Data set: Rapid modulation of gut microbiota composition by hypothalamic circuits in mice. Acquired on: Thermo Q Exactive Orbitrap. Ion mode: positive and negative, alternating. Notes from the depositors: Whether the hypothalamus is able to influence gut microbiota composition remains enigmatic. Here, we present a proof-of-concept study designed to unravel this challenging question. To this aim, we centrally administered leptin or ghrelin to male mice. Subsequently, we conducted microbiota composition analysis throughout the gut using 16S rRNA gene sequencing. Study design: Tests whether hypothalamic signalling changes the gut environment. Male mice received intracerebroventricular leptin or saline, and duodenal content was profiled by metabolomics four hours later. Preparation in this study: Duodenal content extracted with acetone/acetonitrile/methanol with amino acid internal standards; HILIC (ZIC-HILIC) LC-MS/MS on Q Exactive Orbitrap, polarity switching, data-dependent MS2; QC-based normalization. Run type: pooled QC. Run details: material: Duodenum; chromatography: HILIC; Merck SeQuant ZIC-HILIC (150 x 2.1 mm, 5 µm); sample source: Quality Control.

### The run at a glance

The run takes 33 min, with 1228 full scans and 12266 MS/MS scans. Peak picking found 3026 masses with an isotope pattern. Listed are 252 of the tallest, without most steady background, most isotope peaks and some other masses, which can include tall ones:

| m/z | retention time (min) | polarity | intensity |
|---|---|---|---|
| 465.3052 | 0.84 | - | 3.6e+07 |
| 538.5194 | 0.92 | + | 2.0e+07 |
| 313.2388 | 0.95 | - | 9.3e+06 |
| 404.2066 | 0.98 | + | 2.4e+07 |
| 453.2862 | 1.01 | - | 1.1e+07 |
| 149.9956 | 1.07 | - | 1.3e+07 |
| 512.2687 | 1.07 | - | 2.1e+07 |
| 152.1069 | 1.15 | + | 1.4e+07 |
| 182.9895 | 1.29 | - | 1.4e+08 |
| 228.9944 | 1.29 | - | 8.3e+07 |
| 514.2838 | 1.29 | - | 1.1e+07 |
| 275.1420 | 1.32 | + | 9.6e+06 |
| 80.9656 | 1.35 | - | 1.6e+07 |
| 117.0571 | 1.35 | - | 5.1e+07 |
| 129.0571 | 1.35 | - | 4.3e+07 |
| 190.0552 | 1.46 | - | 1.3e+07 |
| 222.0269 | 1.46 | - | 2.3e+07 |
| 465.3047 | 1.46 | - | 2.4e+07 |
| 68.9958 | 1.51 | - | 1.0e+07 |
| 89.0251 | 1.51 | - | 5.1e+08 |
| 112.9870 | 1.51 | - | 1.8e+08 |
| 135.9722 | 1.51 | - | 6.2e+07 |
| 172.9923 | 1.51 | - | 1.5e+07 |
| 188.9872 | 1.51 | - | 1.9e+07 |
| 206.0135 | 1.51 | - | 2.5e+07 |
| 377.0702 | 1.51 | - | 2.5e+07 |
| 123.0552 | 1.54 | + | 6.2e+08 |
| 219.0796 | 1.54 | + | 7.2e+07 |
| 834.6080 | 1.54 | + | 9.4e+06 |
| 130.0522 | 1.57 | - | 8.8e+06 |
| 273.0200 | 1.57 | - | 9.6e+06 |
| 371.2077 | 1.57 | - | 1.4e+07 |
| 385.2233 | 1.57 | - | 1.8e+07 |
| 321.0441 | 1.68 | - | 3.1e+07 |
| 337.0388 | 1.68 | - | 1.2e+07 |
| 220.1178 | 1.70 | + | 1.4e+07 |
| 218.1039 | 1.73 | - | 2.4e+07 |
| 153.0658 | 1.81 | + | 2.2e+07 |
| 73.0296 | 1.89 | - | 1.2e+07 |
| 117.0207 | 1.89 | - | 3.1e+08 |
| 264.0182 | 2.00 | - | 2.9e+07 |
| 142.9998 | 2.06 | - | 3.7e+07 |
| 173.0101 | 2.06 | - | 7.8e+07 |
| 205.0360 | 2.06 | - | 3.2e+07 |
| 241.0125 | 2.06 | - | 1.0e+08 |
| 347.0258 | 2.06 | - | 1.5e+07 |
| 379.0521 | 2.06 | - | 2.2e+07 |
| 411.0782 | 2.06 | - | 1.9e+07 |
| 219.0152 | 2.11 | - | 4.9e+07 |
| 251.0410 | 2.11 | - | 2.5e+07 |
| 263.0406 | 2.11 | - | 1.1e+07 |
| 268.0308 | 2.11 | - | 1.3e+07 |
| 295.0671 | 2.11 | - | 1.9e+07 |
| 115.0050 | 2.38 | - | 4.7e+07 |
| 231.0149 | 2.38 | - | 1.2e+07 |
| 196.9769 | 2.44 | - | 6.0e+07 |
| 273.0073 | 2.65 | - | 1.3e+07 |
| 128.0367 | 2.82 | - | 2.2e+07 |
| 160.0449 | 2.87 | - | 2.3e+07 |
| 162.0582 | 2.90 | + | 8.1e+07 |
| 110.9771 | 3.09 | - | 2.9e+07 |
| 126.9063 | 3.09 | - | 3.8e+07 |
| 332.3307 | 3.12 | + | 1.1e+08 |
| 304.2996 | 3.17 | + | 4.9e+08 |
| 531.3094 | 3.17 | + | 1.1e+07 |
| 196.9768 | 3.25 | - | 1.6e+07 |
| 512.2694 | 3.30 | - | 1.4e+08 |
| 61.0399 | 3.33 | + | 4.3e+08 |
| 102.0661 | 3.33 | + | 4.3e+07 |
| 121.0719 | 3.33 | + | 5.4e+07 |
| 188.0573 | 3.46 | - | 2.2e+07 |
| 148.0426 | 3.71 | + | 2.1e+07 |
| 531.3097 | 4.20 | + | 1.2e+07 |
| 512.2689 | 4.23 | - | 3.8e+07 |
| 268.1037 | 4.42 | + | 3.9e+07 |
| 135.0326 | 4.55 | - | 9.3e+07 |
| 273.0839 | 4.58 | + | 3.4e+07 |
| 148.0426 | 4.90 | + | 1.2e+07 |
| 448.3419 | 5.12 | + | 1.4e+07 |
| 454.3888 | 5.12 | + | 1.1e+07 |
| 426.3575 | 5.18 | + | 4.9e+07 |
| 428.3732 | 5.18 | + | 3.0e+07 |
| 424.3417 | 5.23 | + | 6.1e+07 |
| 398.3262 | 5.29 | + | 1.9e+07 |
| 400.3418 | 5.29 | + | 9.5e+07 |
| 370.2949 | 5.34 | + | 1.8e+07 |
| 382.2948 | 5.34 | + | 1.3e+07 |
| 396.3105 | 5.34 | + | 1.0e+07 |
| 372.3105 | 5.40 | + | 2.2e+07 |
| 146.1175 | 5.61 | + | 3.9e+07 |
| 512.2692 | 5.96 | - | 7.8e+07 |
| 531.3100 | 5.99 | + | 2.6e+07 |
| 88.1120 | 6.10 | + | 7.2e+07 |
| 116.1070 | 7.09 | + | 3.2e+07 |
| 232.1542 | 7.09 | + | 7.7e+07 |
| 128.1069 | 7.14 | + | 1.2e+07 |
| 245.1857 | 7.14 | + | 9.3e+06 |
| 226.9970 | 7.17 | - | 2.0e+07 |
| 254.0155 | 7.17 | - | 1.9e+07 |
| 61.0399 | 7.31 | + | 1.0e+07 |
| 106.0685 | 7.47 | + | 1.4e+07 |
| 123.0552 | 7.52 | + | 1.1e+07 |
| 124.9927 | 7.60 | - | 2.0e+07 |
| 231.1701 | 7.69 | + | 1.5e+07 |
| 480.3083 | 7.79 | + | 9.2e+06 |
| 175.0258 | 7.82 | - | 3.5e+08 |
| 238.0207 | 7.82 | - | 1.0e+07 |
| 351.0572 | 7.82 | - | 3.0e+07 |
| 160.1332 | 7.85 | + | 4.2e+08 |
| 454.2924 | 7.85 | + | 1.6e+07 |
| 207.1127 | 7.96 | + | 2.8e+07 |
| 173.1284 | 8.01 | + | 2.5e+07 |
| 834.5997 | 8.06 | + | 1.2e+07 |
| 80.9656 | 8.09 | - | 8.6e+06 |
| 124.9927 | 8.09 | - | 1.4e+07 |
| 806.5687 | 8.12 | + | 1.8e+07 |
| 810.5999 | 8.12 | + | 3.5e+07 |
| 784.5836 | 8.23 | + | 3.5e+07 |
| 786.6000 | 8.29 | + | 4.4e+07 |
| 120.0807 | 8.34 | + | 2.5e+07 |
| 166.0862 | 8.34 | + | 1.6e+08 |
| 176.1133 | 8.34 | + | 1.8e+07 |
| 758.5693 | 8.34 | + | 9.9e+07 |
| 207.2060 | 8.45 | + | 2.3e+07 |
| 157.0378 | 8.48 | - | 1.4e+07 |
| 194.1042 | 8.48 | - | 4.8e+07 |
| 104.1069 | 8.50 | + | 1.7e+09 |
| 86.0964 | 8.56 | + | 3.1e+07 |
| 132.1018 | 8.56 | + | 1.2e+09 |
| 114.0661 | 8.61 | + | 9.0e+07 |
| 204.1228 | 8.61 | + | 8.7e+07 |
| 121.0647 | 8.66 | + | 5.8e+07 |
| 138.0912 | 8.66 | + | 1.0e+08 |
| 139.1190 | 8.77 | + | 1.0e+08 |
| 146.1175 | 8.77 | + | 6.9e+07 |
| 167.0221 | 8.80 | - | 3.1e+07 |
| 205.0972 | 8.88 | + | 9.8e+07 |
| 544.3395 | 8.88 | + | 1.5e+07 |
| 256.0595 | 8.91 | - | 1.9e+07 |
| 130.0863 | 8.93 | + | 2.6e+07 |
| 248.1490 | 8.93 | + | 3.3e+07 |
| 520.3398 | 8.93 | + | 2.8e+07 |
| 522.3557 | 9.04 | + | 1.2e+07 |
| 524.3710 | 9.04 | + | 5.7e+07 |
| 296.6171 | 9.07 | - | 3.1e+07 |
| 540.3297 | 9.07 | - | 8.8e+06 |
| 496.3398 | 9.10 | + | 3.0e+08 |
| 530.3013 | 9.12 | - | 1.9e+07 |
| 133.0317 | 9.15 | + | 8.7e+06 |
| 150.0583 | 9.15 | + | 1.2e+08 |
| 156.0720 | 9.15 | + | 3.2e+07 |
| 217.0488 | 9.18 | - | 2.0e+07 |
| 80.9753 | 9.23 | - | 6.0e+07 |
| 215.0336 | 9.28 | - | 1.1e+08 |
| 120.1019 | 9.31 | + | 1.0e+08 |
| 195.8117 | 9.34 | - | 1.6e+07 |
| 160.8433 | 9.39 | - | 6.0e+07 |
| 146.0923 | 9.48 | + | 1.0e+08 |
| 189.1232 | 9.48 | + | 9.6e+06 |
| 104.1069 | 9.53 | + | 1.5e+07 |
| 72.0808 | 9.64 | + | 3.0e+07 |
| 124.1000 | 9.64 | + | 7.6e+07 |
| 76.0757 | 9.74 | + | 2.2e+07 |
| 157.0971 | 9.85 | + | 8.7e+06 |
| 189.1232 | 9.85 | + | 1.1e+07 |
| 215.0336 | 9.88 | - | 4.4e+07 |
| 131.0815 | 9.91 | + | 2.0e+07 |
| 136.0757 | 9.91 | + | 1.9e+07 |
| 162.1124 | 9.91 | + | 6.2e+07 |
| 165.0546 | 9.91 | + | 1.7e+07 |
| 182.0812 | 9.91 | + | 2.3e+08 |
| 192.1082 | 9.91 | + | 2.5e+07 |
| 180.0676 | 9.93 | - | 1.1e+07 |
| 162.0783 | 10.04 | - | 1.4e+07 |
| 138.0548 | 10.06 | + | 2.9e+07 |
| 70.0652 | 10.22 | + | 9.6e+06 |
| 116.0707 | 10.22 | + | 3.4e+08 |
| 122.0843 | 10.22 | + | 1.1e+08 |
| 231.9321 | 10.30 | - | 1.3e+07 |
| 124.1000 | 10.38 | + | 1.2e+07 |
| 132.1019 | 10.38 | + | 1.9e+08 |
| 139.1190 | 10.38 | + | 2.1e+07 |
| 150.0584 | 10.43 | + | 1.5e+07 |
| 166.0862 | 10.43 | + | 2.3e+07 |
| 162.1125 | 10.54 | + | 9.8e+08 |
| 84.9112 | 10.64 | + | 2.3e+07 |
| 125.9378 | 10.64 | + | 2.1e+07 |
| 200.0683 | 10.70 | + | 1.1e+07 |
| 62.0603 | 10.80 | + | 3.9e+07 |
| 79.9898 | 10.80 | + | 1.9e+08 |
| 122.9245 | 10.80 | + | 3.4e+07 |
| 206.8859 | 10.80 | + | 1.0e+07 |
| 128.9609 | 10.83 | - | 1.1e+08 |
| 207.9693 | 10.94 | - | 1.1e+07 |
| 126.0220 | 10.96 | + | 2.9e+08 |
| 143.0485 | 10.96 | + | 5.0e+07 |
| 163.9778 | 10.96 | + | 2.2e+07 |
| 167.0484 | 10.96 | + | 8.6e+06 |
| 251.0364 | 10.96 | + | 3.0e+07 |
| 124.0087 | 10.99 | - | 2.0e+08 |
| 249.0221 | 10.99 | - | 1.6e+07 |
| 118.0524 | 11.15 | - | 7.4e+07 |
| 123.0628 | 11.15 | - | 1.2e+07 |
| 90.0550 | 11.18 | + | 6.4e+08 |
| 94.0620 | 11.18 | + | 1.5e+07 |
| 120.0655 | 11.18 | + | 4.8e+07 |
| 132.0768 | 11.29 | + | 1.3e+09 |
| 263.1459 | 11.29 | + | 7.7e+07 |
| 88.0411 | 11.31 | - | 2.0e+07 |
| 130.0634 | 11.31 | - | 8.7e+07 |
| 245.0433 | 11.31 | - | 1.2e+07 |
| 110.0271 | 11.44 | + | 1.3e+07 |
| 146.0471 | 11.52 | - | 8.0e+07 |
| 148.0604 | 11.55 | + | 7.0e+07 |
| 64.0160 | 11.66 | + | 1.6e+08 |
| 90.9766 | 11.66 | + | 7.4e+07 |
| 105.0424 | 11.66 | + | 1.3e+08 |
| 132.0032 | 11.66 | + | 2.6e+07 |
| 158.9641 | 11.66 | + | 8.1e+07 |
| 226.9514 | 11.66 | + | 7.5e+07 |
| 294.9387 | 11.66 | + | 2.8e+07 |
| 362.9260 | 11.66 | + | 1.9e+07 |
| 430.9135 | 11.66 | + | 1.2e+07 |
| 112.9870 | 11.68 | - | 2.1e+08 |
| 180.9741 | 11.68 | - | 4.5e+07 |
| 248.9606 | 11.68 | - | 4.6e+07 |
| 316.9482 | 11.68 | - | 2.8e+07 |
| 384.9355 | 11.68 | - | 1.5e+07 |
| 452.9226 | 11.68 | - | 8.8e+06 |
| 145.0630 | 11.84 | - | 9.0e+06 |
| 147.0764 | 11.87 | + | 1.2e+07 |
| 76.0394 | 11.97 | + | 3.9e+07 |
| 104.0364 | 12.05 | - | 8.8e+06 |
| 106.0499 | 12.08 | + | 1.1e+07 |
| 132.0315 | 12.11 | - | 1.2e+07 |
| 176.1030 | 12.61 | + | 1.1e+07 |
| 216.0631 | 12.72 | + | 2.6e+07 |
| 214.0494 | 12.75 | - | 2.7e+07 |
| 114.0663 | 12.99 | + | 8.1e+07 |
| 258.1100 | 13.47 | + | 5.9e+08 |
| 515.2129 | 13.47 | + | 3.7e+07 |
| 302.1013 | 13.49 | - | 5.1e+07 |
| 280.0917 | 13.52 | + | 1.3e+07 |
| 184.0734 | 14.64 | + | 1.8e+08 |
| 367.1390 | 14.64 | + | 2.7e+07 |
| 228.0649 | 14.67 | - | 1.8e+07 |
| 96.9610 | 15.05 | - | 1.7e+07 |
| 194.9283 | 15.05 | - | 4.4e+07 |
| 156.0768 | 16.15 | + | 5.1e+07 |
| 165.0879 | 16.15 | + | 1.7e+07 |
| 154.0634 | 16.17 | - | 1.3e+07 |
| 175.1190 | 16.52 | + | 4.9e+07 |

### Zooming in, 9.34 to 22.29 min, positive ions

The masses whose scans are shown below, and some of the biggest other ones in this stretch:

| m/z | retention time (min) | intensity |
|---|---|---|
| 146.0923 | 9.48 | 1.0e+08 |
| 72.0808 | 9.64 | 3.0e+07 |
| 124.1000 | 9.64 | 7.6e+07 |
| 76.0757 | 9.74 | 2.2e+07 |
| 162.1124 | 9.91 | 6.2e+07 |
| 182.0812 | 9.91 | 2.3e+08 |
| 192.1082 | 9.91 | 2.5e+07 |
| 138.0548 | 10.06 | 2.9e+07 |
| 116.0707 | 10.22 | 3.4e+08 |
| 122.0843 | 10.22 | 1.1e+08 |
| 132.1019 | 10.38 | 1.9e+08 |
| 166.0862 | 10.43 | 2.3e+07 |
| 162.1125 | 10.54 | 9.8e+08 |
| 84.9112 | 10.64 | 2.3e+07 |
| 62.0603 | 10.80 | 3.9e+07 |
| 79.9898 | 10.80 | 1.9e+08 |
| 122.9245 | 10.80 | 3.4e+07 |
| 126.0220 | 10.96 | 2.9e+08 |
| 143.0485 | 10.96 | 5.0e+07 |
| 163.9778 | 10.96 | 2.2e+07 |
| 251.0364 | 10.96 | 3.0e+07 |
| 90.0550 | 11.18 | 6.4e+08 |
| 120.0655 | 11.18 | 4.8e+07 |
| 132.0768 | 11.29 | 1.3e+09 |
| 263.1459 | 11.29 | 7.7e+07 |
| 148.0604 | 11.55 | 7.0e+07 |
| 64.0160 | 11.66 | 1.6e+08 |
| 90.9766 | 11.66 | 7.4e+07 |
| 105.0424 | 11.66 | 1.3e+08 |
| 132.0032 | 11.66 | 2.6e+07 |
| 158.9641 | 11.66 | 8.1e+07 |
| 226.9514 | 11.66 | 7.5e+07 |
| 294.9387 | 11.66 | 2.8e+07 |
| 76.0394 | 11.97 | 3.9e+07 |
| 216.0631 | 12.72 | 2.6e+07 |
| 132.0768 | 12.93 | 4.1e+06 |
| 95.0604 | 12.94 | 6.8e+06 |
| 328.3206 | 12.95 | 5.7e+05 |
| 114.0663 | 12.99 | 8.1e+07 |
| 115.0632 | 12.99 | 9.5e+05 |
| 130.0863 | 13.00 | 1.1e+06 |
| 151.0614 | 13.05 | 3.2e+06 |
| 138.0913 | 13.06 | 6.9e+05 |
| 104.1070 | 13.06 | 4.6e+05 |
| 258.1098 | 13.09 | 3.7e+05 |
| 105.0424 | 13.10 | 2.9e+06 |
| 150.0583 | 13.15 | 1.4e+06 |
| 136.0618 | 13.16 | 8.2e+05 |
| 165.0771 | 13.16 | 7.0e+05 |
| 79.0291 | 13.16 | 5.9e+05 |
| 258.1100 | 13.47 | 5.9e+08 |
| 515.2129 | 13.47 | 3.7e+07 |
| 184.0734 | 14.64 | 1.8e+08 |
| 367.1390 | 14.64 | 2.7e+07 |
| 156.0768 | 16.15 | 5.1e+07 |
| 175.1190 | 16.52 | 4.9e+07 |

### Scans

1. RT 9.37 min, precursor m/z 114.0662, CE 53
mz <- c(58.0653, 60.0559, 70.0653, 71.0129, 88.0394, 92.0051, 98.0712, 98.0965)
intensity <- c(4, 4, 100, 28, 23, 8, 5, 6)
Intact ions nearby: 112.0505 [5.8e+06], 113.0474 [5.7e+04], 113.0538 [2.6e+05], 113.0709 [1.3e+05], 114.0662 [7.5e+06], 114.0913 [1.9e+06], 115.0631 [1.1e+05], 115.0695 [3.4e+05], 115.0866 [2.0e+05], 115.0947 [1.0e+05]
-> Likely formula C4H7N3O ([M+H]+, ion C4H8N3O+).

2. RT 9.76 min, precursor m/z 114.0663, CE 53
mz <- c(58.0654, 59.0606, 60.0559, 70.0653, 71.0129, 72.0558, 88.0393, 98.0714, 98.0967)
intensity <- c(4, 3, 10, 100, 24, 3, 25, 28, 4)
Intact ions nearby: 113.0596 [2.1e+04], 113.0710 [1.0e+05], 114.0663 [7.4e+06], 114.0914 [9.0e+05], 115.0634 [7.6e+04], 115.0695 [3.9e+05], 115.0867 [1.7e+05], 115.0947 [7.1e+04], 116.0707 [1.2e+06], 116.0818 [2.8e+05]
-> Composition C4H8N3O+; not identified further.

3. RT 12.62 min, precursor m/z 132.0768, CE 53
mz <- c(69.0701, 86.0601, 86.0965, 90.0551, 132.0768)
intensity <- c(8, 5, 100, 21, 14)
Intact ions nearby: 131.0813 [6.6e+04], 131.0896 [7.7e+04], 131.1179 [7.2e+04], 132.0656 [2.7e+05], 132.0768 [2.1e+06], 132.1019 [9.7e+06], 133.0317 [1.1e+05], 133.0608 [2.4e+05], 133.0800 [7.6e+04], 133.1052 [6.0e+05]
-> Composition C4H10N3O2+; not identified further. Much of the strong signal is not assigned to this ion. The spectrum may be mixed.

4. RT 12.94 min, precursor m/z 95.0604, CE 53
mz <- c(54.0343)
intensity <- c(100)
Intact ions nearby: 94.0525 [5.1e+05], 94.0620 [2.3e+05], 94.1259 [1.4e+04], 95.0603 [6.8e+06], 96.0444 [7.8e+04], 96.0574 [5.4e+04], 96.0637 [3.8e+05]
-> Composition C5H7N2+; not identified further.
Annotated peaks: 54.0343 C3H4N+ (C2H3N lost)

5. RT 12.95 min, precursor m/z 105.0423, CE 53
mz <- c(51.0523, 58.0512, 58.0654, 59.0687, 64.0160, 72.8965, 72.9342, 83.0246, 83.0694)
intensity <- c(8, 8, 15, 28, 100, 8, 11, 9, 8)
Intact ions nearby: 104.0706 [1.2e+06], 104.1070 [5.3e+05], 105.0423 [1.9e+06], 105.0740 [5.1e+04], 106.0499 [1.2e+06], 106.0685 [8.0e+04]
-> Composition C4H6N2Na+; not identified further. Another ion of the same compound would help confirm this.
Annotated peaks: 64.0160 C2H3NNa+ (C2H3N lost)

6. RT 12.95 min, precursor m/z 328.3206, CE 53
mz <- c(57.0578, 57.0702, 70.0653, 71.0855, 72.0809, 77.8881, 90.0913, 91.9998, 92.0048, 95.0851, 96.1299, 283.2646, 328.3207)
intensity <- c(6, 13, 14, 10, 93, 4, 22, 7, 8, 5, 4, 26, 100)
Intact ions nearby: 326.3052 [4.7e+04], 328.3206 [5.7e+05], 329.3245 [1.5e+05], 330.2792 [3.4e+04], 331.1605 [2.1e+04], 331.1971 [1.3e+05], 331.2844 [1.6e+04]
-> Likely formula C20H41NO2 ([M+H]+, ion C20H42NO2+).
Chance of each structure for C20H41NO2 [M+H]+: 2-(dimethylamino)ethyl hexadecanoate, CCCCCCCCCCCCCCCC(=O)OCCN(C)C, p=16%; 1-(dimethylamino)ethyl hexadecanoate, CCCCCCCCCCCCCCCC(=O)OC(C)N(C)C, p=9%; other, p=75%
Annotated peaks: 328.3207 C20H42NO2+ precursor; 95.0851 C7H11+; 90.0913 C4H12NO+; 72.0809 C4H10N+; 71.0855 C5H11+; 70.0653 C4H8N+; 57.0702 C4H9+

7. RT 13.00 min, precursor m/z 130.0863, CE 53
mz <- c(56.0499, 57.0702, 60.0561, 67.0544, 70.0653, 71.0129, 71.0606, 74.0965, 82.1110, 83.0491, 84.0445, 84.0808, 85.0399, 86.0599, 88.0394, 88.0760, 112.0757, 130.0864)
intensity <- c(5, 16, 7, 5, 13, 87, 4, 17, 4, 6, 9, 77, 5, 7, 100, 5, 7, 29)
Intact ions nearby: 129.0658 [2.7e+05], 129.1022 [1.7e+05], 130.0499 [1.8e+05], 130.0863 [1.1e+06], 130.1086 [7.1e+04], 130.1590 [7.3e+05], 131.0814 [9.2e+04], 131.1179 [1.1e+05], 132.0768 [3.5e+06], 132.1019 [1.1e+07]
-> Likely formula C6H11NO2 ([M+H]+, ion C6H12NO2+). Class: Carboxylic acids and derivatives.
Chance of each structure for C6H11NO2 [M+H]+: Pipecolic acid, O=C(O)C1CCCCN1, p=33%; 2-iminohexanoic acid, CCCCC(=N)C(=O)O, p=4%; other, p=63%
Annotated peaks: 130.0864 C6H12NO2+ precursor; 112.0757 C6H10NO+ (H2O lost); 88.0760 C4H10NO+ (C2H2O lost); 88.0394 C3H6NO2+ (C3H6 lost); 86.0599 C4H8NO+ (C2H4O lost); 84.0808 C5H10N+ (CH2O2 lost); 84.0445 C4H6NO+ (C2H6O lost); 83.0491 C5H7O+ (CH5NO lost); 74.0965 C4H12N+ (C2O2 lost); 71.0129 C3H3O2+ (C3H9N lost); 70.0653 C4H8N+ (C2H4O2 lost); 67.0544 C5H7+ (CH5NO2 lost); 57.0702 C4H9+ (C2H3NO2 lost); 56.0499 C3H6N+ (C3H6O2 lost)

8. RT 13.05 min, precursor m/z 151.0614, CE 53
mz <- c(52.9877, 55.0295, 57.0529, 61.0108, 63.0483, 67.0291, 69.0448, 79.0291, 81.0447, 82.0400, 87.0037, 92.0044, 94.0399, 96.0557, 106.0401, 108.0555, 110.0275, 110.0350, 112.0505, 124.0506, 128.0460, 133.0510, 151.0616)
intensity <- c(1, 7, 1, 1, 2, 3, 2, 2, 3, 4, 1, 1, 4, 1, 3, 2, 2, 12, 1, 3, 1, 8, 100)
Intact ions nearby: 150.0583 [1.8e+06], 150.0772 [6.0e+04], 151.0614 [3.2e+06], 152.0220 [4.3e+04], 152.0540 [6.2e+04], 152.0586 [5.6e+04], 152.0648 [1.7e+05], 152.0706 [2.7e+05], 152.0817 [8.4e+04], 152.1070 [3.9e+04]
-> Composition C6H7N4O+; not identified further. Class: Imidazopyrimidines.
Annotated peaks: 151.0616 C6H7N4O+ precursor; 133.0510 C6H5N4+ (H2O lost); 124.0506 C5H6N3O+ (HCN lost); 112.0505 C4H6N3O+ (C2HN lost); 110.0350 C4H4N3O+ (C2H3N lost); 108.0555 C5H6N3+ (HNCO lost); 106.0401 C5H4N3+ (CH3NO lost); 96.0557 C4H6N3+ (C2HNO lost); 94.0399 C4H4N3+ (C2H3NO lost); 82.0400 C3H4N3+ (C3H3NO lost); 81.0447 C4H5N2+ (C2H2N2O lost); 79.0291 C4H3N2+ (C2H4N2O lost); 69.0448 C3H5N2+ (C3H2N2O lost); 67.0291 C3H3N2+ (C3H4N2O lost); 55.0295 C2H3N2+ (C4H4N2O lost)

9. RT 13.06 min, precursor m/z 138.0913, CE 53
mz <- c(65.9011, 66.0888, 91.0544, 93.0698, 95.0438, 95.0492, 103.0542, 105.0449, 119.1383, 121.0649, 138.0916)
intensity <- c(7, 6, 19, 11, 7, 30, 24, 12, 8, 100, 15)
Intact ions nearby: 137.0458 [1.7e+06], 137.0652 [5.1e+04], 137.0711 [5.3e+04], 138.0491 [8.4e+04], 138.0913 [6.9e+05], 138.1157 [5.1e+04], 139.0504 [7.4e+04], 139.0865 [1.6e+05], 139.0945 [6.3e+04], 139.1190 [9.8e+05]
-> Composition C8H12NO+; not identified further. Class: Benzene and substituted derivatives.
Annotated peaks: 138.0916 C8H12NO+ precursor; 121.0649 C8H9O+ (NH3 lost); 103.0542 C8H7+ (H2O + NH3 lost); 95.0492 C6H7O+ (C2H5N lost); 93.0698 C7H9+ (CH3NO lost); 91.0544 C7H7+ (CH5NO lost)

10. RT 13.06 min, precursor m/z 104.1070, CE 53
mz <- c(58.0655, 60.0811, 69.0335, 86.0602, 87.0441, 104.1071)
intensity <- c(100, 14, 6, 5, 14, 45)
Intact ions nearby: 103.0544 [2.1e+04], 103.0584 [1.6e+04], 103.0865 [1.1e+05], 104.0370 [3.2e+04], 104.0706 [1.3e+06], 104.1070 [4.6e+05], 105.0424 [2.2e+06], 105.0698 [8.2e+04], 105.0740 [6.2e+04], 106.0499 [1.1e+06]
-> Composition C5H14NO+; not identified further. Class: Organonitrogen compounds. May be an in-source fragment.
Annotated peaks: 104.1071 C5H14NO+ precursor; 60.0811 C3H10N+ (C2H4O lost); 58.0655 C3H8N+ (C2H6O lost)

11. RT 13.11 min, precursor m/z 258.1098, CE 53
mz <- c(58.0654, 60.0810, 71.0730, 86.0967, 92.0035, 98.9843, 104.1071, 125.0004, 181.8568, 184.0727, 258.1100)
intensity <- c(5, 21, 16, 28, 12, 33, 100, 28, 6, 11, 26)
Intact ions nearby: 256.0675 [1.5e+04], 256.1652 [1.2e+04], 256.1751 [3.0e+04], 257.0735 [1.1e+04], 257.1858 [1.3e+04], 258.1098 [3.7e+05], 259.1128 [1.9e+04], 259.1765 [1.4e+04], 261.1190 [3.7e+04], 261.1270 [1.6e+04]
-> Level 2: Glycero-3-phosphocholine | C8H20NO6P | [M+H]+ | C[N+](C)(C)CCOP(=O)([O-])OCC(O)CO A positional isomer or stereoisomer could give the same spectrum. Class: Lipids and lipid-like molecules > Glycerophospholipids.
Annotated peaks: 258.1100 C8H21NO6P+ precursor; 184.0727 C5H15NO4P+ (C3H6O2 lost); 125.0004 C2H6O4P+; 104.1071 C5H14NO+; 98.9843 H4O4P+; 86.0967 C5H12N+; 60.0810 C3H10N+; 58.0654 C3H8N+

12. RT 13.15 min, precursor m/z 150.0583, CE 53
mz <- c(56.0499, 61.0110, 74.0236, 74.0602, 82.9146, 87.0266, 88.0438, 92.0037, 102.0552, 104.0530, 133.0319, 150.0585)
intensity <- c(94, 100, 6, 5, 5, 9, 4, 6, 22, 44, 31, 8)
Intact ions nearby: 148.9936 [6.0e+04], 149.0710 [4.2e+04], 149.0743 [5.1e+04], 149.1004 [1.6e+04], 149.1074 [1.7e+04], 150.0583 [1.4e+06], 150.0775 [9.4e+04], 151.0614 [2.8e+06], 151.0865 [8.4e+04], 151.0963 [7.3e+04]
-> Putatively Methionine (C5H11NO2S, [M+H]+): CSCCC(N)C(=O)O A positional isomer or stereoisomer could give the same spectrum. Compound class: Carboxylic acids and derivatives.
Annotated peaks: 150.0585 C5H12NO2S+ precursor; 133.0319 C5H9O2S+ (NH3 lost); 104.0530 C4H10NS+ (CH2O2 lost); 102.0552 C4H8NO2+ (CH4S lost); 87.0266 C4H7S+ (CH5NO2 lost); 74.0602 C3H8NO+ (C2H4OS lost); 74.0236 C2H4NO2+ (C3H8S lost); 61.0110 C2H5S+ (C3H7NO2 lost); 56.0499 C3H6N+ (C2H6O2S lost)

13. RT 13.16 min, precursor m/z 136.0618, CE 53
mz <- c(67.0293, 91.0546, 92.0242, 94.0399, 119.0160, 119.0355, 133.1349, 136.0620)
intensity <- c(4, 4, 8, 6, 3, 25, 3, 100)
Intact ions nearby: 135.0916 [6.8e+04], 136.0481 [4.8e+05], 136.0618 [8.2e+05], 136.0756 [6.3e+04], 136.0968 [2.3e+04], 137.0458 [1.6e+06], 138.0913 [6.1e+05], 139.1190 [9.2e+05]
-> Composition C5H6N5+; not identified further. Class: Imidazopyrimidines.
Annotated peaks: 136.0620 C5H6N5+ precursor; 119.0355 C5H3N4+ (NH3 lost); 94.0399 C4H4N3+ (CH2N2 lost); 92.0242 C4H2N3+ (CH4N2 lost); 67.0293 C3H3N2+ (C2H3N3 lost)

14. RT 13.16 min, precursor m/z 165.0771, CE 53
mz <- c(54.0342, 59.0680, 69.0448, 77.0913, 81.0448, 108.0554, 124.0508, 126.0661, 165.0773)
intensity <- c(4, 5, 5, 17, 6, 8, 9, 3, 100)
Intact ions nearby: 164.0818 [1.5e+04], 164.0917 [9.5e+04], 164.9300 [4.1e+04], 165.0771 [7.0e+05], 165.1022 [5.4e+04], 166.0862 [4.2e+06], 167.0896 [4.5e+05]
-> Ion formula probably C7H9N4O+. Class: Imidazopyrimidines.
Annotated peaks: 165.0773 C7H9N4O+ precursor; 126.0661 C5H8N3O+ (C2HN lost); 124.0508 C5H6N3O+ (C2H3N lost); 108.0554 C5H6N3+ (C2H3NO lost); 81.0448 C4H5N2+ (C3H4N2O lost); 69.0448 C3H5N2+ (C4H4N2O lost); 54.0342 C3H4N+

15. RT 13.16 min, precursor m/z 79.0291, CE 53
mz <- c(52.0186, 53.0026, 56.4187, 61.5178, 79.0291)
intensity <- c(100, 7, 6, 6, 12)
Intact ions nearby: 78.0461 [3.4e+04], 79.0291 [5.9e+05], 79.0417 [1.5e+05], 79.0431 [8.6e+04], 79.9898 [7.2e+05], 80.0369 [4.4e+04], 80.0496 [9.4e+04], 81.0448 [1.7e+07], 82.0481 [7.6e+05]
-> Likely formula C4H2N2 ([M+H]+, ion C4H3N2+).
Annotated peaks: 79.0291 C4H3N2+ precursor; 52.0186 C3H2N+ (HCN lost)

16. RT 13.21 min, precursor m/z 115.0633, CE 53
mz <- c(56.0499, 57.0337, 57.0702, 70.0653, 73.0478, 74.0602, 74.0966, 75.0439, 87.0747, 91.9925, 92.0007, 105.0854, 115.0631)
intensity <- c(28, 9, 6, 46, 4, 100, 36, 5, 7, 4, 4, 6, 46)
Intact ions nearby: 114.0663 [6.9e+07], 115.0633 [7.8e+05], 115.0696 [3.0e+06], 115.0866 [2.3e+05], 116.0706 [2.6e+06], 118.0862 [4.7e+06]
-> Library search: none. No confident formula. Fragments with one fitting formula: 75.0439 C3H7O2+, 74.0602 C3H8NO+, 70.0653 C4H8N+, 57.0702 C4H9+, 57.0337 C3H5O+, 56.0499 C3H6N+. Possible markers: 70.0653 (proline immonium). The spectrum may be mixed.

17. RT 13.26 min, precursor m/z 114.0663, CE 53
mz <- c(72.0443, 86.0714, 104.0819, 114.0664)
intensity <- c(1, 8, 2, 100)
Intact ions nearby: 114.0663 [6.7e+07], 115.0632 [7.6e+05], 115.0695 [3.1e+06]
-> Likely Creatinine, CN1CC(=O)NC1=N (C4H7N3O, [M+H]+).
Chance of each structure: Creatinine, CN1CC(=O)NC1=N as [M+H]+, p=71%; Creatine, CN(CC(=O)O)C(=N)N as [M+H-H2O]+, p=5%; other, p=24%
Annotated peaks: 114.0664 C4H8N3O+ precursor; 86.0714 C3H8N3+ (CO lost); 72.0443 C3H6NO+ (CH2N2 lost)

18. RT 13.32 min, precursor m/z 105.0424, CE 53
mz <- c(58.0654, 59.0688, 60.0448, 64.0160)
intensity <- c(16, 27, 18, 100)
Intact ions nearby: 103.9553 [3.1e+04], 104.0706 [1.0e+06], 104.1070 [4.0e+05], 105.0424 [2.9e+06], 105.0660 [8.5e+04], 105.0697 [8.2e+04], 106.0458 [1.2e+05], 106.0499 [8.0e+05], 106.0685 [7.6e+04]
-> Composition C4H6N2Na+; not identified further. Another ion of the same compound would help confirm this.
Annotated peaks: 64.0160 C2H3NNa+ (C2H3N lost)

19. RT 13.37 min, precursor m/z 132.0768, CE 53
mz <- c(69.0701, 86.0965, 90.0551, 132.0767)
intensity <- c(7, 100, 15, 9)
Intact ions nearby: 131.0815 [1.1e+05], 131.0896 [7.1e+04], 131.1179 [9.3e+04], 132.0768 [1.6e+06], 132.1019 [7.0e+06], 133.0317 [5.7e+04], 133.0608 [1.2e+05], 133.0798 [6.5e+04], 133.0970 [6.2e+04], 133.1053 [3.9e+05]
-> Composition C4H10N3O2+; not identified further. Much of the strong signal is not assigned to this ion. The spectrum may be mixed.

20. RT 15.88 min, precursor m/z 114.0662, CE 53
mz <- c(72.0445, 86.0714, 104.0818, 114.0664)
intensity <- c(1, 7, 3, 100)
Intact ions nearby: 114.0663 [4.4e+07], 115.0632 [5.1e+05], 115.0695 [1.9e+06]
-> Likely Creatinine, CN1CC(=O)NC1=N (C4H7N3O, [M+H]+).
Chance of each structure: Creatinine, CN1CC(=O)NC1=N as [M+H]+, p=71%; Creatine, CN(CC(=O)O)C(=N)N as [M+H-H2O]+, p=5%; other, p=24%
Annotated peaks: 114.0664 C4H8N3O+ precursor; 86.0714 C3H8N3+ (CO lost); 72.0445 C3H6NO+ (CH2N2 lost)

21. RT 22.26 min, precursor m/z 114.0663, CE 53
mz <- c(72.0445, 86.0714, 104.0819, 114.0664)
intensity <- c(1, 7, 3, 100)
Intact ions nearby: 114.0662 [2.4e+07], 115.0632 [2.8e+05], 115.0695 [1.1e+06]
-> Likely Creatinine, CN1CC(=O)NC1=N (C4H7N3O, [M+H]+).
Chance of each structure: Creatinine, CN1CC(=O)NC1=N as [M+H]+, p=71%; Creatine, CN(CC(=O)O)C(=N)N as [M+H-H2O]+, p=5%; other, p=24%
Annotated peaks: 114.0664 C4H8N3O+ precursor; 86.0714 C3H8N3+ (CO lost); 72.0445 C3H6NO+ (CH2N2 lost)

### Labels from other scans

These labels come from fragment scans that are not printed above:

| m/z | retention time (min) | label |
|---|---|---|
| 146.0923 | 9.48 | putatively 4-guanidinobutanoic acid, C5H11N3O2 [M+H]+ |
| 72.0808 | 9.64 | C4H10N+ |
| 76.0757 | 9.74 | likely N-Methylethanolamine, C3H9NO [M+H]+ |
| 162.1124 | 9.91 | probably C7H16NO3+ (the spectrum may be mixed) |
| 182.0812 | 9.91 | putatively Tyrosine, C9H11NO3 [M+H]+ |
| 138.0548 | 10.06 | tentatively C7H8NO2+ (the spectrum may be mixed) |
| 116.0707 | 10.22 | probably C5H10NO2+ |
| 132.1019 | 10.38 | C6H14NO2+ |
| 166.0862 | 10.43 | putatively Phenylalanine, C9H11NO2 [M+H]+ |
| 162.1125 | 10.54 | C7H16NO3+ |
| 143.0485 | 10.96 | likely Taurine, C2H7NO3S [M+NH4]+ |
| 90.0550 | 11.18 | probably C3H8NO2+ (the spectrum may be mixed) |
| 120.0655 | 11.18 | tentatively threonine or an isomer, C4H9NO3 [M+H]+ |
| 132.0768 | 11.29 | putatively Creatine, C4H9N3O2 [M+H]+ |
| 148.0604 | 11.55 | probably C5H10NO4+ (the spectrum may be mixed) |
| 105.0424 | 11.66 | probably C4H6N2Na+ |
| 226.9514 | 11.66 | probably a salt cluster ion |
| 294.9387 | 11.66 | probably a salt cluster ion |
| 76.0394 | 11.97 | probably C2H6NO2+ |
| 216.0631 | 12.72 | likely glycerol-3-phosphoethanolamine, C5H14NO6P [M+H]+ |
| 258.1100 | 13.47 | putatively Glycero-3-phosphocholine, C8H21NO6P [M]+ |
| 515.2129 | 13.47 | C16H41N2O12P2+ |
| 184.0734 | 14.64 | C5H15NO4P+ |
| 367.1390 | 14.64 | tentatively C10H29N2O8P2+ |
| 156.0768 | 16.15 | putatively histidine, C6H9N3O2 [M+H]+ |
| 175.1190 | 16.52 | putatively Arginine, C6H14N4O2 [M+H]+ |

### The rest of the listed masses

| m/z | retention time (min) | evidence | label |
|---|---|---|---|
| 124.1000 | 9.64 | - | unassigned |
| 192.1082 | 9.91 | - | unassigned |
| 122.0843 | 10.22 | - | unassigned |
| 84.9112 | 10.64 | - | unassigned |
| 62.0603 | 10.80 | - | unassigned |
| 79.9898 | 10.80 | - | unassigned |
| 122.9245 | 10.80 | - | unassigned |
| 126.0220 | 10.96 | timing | probably [M+H]+ of the molecule that gives 143.0485 (likely Taurine) |
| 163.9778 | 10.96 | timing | probably [M+K]+ of the molecule that gives 143.0485 (likely Taurine) |
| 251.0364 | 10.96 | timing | probably [2M+H]+ of the molecule that gives 143.0485 (likely Taurine) |
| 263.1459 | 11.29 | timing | probably [2M+H]+ of the molecule that gives 132.0768 (putatively Creatine) |
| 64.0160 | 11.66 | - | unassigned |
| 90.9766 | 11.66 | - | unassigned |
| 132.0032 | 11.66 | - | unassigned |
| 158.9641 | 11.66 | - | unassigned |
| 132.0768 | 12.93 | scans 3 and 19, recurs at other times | probably C4H10N3O2+ (the spectrum may be mixed) (perhaps background, or a peak's tail) |
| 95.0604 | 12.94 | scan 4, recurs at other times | C5H7N2+ (perhaps background, or a peak's tail) |
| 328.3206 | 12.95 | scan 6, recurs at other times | probably C20H41NO2 [M+H]+ (perhaps background, or a peak's tail) |
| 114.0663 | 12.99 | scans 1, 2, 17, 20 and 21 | likely Creatinine, C4H7N3O [M+H]+ |
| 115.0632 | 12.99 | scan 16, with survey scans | probably an isotope peak of 114.0663 |
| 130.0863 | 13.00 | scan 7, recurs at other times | probably C6H11NO2 [M+H]+ (perhaps background, or a peak's tail) |
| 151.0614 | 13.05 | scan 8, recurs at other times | C6H7N4O+ (perhaps background, or a peak's tail) |
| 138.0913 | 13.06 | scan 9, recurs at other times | C8H12NO+ (perhaps background, or a peak's tail) |
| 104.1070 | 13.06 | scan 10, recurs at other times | C5H14NO+ (perhaps background, or a peak's tail) |
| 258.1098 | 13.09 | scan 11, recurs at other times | putatively Glycero-3-phosphocholine, C8H20NO6P [M+H]+ (perhaps background, or a peak's tail) |
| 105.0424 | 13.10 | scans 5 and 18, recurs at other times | probably C4H6N2Na+ (perhaps background, or a peak's tail) |
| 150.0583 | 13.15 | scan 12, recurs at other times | putatively Methionine, C5H11NO2S [M+H]+ (perhaps background, or a peak's tail) |
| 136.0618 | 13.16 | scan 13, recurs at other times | C5H6N5+ (perhaps background, or a peak's tail) |
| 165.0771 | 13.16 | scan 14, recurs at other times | tentatively C7H9N4O+ (perhaps background, or a peak's tail) |
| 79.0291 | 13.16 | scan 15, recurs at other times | probably C4H2N2 [M+H]+ (perhaps background, or a peak's tail) |

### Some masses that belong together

- At 10.96 min, 4 masses probably come from one molecule, likely Taurine (C2H7NO3S): 143.0485 [M+NH4]+, 126.0220 [M+H]+, 163.9778 [M+K]+ and 251.0364 [2M+H]+.
- At 11.29 min, 2 masses probably come from one molecule, putatively Creatine (C4H9N3O2): 132.0768 [M+H]+ and 263.1459 [2M+H]+.